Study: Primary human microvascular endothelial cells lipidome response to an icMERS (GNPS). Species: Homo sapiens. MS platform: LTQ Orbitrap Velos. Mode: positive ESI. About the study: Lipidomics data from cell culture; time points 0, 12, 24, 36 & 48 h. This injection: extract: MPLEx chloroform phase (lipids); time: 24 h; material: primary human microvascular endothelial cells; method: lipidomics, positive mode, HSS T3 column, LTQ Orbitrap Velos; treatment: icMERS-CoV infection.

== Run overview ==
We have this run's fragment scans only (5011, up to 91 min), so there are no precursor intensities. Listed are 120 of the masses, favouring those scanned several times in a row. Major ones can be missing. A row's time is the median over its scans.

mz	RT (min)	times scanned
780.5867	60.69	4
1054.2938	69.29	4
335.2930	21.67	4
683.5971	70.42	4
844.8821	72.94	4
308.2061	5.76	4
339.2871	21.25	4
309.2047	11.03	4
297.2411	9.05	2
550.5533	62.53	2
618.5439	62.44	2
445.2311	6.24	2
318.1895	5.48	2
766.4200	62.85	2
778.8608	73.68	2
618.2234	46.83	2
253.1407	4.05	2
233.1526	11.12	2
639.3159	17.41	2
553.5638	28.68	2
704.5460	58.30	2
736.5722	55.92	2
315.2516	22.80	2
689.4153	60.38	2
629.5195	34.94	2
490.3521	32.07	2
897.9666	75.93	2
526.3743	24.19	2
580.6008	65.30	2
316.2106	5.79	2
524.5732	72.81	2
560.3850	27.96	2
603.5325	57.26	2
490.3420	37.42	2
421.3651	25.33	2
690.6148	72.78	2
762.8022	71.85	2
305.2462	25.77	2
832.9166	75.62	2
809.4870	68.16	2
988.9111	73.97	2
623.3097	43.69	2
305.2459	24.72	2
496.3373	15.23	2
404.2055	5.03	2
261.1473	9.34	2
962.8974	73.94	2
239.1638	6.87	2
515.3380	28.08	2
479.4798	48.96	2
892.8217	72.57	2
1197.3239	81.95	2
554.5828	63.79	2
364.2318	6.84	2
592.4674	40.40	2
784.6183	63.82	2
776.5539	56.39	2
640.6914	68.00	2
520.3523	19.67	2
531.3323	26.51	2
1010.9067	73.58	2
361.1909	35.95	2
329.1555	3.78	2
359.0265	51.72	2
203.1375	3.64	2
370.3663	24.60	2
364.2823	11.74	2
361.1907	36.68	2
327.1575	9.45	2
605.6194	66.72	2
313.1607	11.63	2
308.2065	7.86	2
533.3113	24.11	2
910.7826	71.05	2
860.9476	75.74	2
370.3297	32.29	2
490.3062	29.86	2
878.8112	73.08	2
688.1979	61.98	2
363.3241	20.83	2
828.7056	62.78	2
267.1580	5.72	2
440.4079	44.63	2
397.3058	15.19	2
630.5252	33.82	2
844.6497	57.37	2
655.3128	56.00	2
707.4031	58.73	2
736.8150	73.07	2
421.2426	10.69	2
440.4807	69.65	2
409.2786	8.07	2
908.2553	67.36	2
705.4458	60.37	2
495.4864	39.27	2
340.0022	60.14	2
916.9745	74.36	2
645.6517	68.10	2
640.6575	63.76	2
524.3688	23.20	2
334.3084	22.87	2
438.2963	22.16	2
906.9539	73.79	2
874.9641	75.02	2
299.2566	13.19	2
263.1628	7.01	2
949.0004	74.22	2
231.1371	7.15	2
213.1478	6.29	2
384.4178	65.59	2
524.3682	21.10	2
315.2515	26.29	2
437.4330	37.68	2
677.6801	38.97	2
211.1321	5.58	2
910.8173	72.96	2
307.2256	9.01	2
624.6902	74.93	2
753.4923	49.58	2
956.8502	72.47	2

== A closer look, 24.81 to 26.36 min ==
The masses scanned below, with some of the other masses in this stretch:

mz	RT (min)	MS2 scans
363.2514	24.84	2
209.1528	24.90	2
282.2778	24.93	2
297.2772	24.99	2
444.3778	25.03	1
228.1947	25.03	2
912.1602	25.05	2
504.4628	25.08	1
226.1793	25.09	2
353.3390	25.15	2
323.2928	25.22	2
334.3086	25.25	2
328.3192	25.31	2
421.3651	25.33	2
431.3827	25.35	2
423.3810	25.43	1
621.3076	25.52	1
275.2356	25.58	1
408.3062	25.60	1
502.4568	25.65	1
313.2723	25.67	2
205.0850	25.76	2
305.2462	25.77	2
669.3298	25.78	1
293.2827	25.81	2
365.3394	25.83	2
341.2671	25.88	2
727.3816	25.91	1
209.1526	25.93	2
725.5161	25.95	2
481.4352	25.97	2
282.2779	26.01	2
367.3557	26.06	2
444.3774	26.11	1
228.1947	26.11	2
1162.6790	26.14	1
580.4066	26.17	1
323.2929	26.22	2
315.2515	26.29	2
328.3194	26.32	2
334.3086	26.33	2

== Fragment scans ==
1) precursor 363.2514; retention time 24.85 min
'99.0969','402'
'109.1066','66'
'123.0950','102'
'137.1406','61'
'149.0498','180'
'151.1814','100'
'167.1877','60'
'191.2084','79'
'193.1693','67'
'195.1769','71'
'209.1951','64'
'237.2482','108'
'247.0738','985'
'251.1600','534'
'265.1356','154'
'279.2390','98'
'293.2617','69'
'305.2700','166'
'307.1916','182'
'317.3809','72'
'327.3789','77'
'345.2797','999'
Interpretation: Ion formula C22H35O4+; adduct and structure open. This scan alone may not settle the call.

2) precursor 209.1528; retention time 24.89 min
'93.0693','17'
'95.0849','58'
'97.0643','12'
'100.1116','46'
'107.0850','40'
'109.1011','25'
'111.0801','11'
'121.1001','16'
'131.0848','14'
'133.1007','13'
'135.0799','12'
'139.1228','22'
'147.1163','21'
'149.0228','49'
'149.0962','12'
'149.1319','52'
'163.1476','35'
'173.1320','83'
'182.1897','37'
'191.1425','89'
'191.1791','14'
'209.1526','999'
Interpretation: Likely formula C13H20O2 ([M+H]+, ion C13H21O2+). Estimated probability 0.75.
Annotated peaks: 209.1526 precursor; 191.1425 C13H19O+; 173.1320 C13H17+; 163.1476 C12H19+; 149.1319 C11H17+; 149.0962 C10H13O+; 147.1163 C11H15+; 135.0799 C9H11O+; 133.1007 C10H13+; 131.0848 C10H11+; 121.1001 C9H13+; 111.0801 C7H11O+; 109.1011 C8H13+; 107.0850 C8H11+; 97.0643 C6H9O+; 95.0849 C7H11+; 93.0693 C7H9+

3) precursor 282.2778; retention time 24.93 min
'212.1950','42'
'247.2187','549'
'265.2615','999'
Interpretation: Ion formula C18H36NO+; adduct and structure open. This scan alone may not settle the call. Much of the strong signal is not assigned to this ion.

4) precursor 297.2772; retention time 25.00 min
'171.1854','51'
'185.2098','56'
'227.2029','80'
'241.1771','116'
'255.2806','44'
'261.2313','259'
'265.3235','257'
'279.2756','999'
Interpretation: Ion formula C19H37O2+; adduct and structure open. This scan alone may not settle the call. Much of the strong signal is not assigned to this ion.

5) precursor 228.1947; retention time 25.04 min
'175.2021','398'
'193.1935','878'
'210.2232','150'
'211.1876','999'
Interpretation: Ion formula probably C13H26NO2+. This scan alone may not settle the call. Much of the strong signal is not assigned to this ion.

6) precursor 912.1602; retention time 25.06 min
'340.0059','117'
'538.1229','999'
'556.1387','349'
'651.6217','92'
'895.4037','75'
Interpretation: [M+H]+ of C27H44N7O20P3S; best candidate, uncertain: 3-Hydroxy-3-methylglutaryl-CoA, CC(O)(CC(=O)O)CC(=O)SCCNC(=O)CCNC(=O)C(O)C(C)(C)COP(=O)(O)OP(=O)(O)OCC1OC(n2cnc3c(N)ncnc32)C(O)C1OP(=O)(O)O. Estimated probability 0.66.
Candidates for C27H44N7O20P3S [M+H]+, with the chance of each: 3-Hydroxy-3-methylglutaryl-CoA, CC(O)(CC(=O)O)CC(=O)SCCNC(=O)CCNC(=O)C(O)C(C)(C)COP(=O)(O)OP(=O)(O)OCC1OC(n2cnc3c(N)ncnc32)C(O)C1OP(=O)(O)O: 0.66; something else: 0.34

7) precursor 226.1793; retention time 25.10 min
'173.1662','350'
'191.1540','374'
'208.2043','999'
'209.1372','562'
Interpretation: Ion formula probably C13H24NO2+. Much of the strong signal is not assigned to this ion.

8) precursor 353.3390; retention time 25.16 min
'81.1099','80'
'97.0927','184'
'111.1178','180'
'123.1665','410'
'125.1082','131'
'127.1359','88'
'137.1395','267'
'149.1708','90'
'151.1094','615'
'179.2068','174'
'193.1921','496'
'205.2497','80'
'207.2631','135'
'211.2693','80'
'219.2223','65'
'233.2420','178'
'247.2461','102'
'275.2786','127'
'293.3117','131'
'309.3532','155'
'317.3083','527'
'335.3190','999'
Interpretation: Ion formula C23H45O2+; adduct and structure open. This scan alone may not settle the call. Much of the strong signal is not assigned to this ion.

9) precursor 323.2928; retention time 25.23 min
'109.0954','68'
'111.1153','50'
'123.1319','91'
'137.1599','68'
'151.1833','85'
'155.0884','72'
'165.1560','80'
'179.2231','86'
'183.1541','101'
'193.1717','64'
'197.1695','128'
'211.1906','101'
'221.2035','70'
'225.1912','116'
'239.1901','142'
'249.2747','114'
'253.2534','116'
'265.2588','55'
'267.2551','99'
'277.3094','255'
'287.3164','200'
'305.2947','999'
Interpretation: Ion formula C21H39O2+; adduct and structure open. This scan alone may not settle the call. Much of the strong signal is not assigned to this ion.

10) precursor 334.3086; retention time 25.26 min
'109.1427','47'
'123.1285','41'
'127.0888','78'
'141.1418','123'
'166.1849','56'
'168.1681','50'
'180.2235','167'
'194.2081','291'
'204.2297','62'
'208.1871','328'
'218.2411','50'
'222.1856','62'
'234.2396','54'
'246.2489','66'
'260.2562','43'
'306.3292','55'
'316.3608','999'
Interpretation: Ion formula C22H40NO+; adduct and structure open. This scan alone may not settle the call. Much of the strong signal is not assigned to this ion.

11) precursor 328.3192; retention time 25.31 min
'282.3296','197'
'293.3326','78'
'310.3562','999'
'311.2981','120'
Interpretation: Ion formula probably C20H42NO2+. Much of the strong signal is not assigned to this ion.

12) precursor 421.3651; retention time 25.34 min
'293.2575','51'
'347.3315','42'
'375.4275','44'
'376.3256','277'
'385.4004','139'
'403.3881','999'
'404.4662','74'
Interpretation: Ion formula C27H49O3+; adduct and structure open. This scan alone may not settle the call. Much of the strong signal is not assigned to this ion.

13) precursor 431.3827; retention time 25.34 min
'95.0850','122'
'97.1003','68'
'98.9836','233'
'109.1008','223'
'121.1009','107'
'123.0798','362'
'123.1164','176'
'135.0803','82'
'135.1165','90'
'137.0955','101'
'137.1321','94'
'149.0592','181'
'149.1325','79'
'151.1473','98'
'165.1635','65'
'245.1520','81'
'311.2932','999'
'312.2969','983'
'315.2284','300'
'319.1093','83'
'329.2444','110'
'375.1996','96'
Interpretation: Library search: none. No formula scored well. Small ions: 165.1635 C12H21+, 151.1473 C11H19+, 149.1325 C11H17+, 137.1321 C10H17+, 137.0955 C9H13O+, 135.1165 C10H15+, 135.0803 C9H11O+, 123.1164 C9H15+, 123.0798 C8H11O+, 121.1009 C9H13+, 109.1008 C8H13+, 97.1003 C7H13+, 95.0850 C7H11+.

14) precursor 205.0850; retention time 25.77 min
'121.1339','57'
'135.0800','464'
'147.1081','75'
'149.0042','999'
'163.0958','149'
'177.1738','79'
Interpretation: Ion formula probably C12H13O3+. This scan alone may not settle the call. Much of the strong signal is not assigned to this ion.

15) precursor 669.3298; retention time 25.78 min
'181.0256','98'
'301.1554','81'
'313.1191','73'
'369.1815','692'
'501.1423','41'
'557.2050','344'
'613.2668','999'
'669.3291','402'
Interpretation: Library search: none. Candidate ion formulas, none certain: C34H55O9P2+, score 0.11. Losses from the precursor: C4H8 to 613.2668.

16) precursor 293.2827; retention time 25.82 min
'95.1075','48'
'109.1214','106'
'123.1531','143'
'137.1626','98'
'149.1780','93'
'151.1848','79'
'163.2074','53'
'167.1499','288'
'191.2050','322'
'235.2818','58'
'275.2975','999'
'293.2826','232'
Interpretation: Ion formula C20H37O+; adduct and structure open. This scan alone may not settle the call. Much of the strong signal is not assigned to this ion.

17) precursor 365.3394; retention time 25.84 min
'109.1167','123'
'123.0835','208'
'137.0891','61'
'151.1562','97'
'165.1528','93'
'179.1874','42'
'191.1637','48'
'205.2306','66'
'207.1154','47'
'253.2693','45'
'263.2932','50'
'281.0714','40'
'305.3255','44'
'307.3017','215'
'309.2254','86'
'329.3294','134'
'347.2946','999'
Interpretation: Ion formula C24H45O2+; adduct and structure open. This scan alone may not settle the call. Much of the strong signal is not assigned to this ion.

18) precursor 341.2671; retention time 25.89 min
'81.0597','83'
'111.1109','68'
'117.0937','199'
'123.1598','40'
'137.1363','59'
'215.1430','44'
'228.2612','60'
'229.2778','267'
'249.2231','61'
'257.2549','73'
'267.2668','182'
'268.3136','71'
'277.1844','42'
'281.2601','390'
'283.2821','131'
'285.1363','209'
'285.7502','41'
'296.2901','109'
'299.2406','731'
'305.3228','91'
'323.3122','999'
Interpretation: Ion formula probably C20H37O4+. This ion alone may not settle the call.

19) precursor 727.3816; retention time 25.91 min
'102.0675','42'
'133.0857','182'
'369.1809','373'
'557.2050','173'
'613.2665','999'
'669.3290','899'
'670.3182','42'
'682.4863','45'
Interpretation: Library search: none. Candidate ion formulas, none certain: C32H59N2O16+, score 0.08. Small ions: 133.0857 C6H13O3+.

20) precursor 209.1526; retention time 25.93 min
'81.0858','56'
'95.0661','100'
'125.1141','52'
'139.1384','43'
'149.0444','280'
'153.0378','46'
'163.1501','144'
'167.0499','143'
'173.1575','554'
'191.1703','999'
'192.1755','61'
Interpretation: Ion formula C13H21O2+; adduct and structure open. This scan alone may not settle the call. Much of the strong signal is not assigned to this ion.

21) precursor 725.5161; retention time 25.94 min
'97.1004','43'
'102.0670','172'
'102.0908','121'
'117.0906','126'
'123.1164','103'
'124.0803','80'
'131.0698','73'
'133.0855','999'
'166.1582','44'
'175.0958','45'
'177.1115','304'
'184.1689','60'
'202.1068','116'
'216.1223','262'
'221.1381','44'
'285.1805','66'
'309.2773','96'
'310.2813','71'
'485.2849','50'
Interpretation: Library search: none. No formula scored well. Small ions: 133.0855 C6H13O3+, 131.0698 C6H11O3+, 123.1164 C9H15+, 117.0906 C6H13O2+, 102.0908 C5H12NO+.

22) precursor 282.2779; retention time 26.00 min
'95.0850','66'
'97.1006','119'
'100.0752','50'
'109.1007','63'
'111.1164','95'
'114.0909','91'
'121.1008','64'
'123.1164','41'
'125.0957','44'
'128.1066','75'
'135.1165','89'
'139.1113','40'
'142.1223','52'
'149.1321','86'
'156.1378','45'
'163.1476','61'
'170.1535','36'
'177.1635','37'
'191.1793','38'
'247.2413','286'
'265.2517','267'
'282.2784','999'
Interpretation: A weak lead: FA 18:1 amide, C18H35NO, [M+H]+. Estimated probability 0.53.
Annotated peaks: 282.2784 precursor; 265.2517 C18H33O+; 247.2413 C18H31+; 170.1535 C10H20NO+; 156.1378 C9H18NO+; 149.1321 C11H17+; 142.1223 C8H16NO+; 139.1113 C9H15O+; 135.1165 C10H15+; 128.1066 C7H14NO+; 125.0957 C8H13O+; 123.1164 C9H15+; 121.1008 C9H13+; 114.0909 C6H12NO+; 111.1164 C8H15+; 109.1007 C8H13+; 100.0752 C5H10NO+; 97.1006 C7H13+; 95.0850 C7H11+

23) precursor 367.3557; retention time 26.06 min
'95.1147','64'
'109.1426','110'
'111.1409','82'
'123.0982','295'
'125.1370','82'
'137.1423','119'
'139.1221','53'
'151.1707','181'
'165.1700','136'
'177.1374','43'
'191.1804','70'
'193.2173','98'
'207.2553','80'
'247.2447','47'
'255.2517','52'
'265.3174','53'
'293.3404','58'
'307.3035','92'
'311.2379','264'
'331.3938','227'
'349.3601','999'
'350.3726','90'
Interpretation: Ion formula C24H47O2+; adduct and structure open. This scan alone may not settle the call. Much of the strong signal is not assigned to this ion.

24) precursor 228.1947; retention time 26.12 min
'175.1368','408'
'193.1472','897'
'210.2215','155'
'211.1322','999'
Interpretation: Ion formula probably C13H26NO2+. This scan alone may not settle the call.

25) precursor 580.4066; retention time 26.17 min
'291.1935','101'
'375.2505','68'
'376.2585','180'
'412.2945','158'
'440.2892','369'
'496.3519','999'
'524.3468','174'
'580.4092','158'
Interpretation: Ion formula probably C35H54N3O4+. Estimated probability 0.61.
Annotated peaks: 580.4092 precursor; 524.3468 C31H46N3O4+; 496.3519 C30H46N3O3+; 440.2892 C26H38N3O3+; 412.2945 C25H38N3O2+; 376.2585 C21H34N3O3+

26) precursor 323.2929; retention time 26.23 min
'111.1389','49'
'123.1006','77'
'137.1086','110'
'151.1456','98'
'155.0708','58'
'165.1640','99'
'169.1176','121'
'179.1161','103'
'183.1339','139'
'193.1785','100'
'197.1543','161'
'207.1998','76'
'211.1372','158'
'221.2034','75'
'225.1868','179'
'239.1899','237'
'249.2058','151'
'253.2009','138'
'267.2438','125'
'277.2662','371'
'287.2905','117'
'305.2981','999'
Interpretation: Ion formula C21H39O2+; adduct and structure open. This scan alone may not settle the call. Much of the strong signal is not assigned to this ion.

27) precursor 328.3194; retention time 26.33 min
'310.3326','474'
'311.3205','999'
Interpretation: Ion formula C20H42NO2+; adduct and structure open.

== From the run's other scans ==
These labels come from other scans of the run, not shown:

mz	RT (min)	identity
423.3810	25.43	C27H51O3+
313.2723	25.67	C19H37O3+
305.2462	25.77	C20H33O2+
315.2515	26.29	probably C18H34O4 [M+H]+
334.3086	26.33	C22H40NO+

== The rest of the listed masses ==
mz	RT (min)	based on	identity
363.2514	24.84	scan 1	probably C22H35O4+
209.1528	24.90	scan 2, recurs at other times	probably C13H20O2 [M+H]+ (perhaps background, or a peak's tail)
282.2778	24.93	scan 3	probably C18H36NO+ (the spectrum may be mixed)
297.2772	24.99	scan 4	probably C19H37O2+ (the spectrum may be mixed)
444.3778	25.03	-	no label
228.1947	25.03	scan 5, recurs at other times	tentatively C13H26NO2+ (the spectrum may be mixed) (perhaps background, or a peak's tail)
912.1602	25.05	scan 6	tentatively 3-Hydroxy-3-methylglutaryl-CoA, C27H44N7O20P3S [M+H]+
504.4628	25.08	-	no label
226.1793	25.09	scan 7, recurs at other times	tentatively C13H24NO2+ (the spectrum may be mixed) (perhaps background, or a peak's tail)
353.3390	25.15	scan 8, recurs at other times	probably C23H45O2+ (the spectrum may be mixed) (perhaps background, or a peak's tail)
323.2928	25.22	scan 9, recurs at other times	probably C21H39O2+ (the spectrum may be mixed) (perhaps background, or a peak's tail)
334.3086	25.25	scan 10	probably C22H40NO+ (the spectrum may be mixed)
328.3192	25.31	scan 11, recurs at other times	tentatively C20H42NO2+ (the spectrum may be mixed) (perhaps background, or a peak's tail)
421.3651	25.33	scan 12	probably C27H49O3+ (the spectrum may be mixed)
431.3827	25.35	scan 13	no label
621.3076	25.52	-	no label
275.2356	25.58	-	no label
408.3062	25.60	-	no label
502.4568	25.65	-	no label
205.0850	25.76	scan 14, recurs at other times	tentatively C12H13O3+ (the spectrum may be mixed) (perhaps background, or a peak's tail)
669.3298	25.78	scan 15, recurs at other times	no label (perhaps background, or a peak's tail)
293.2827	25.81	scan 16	probably C20H37O+ (the spectrum may be mixed)
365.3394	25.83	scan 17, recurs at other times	probably C24H45O2+ (the spectrum may be mixed) (perhaps background, or a peak's tail)
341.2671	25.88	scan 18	tentatively C20H37O4+
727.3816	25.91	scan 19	no label
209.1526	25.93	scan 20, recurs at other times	probably C13H21O2+ (the spectrum may be mixed) (perhaps background, or a peak's tail)
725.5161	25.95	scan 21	no label
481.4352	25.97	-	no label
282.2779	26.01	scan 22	tentatively FA 18:1 amide, C18H35NO [M+H]+, usually a lab contaminant
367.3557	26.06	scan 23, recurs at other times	probably C24H47O2+ (the spectrum may be mixed) (perhaps background, or a peak's tail)
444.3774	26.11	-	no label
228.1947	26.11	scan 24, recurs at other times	tentatively C13H26NO2+ (perhaps background, or a peak's tail)
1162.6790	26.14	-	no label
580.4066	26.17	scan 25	tentatively C35H54N3O4+
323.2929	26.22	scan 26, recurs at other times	probably C21H39O2+ (the spectrum may be mixed) (perhaps background, or a peak's tail)
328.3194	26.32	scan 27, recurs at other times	probably C20H42NO2+ (perhaps background, or a peak's tail)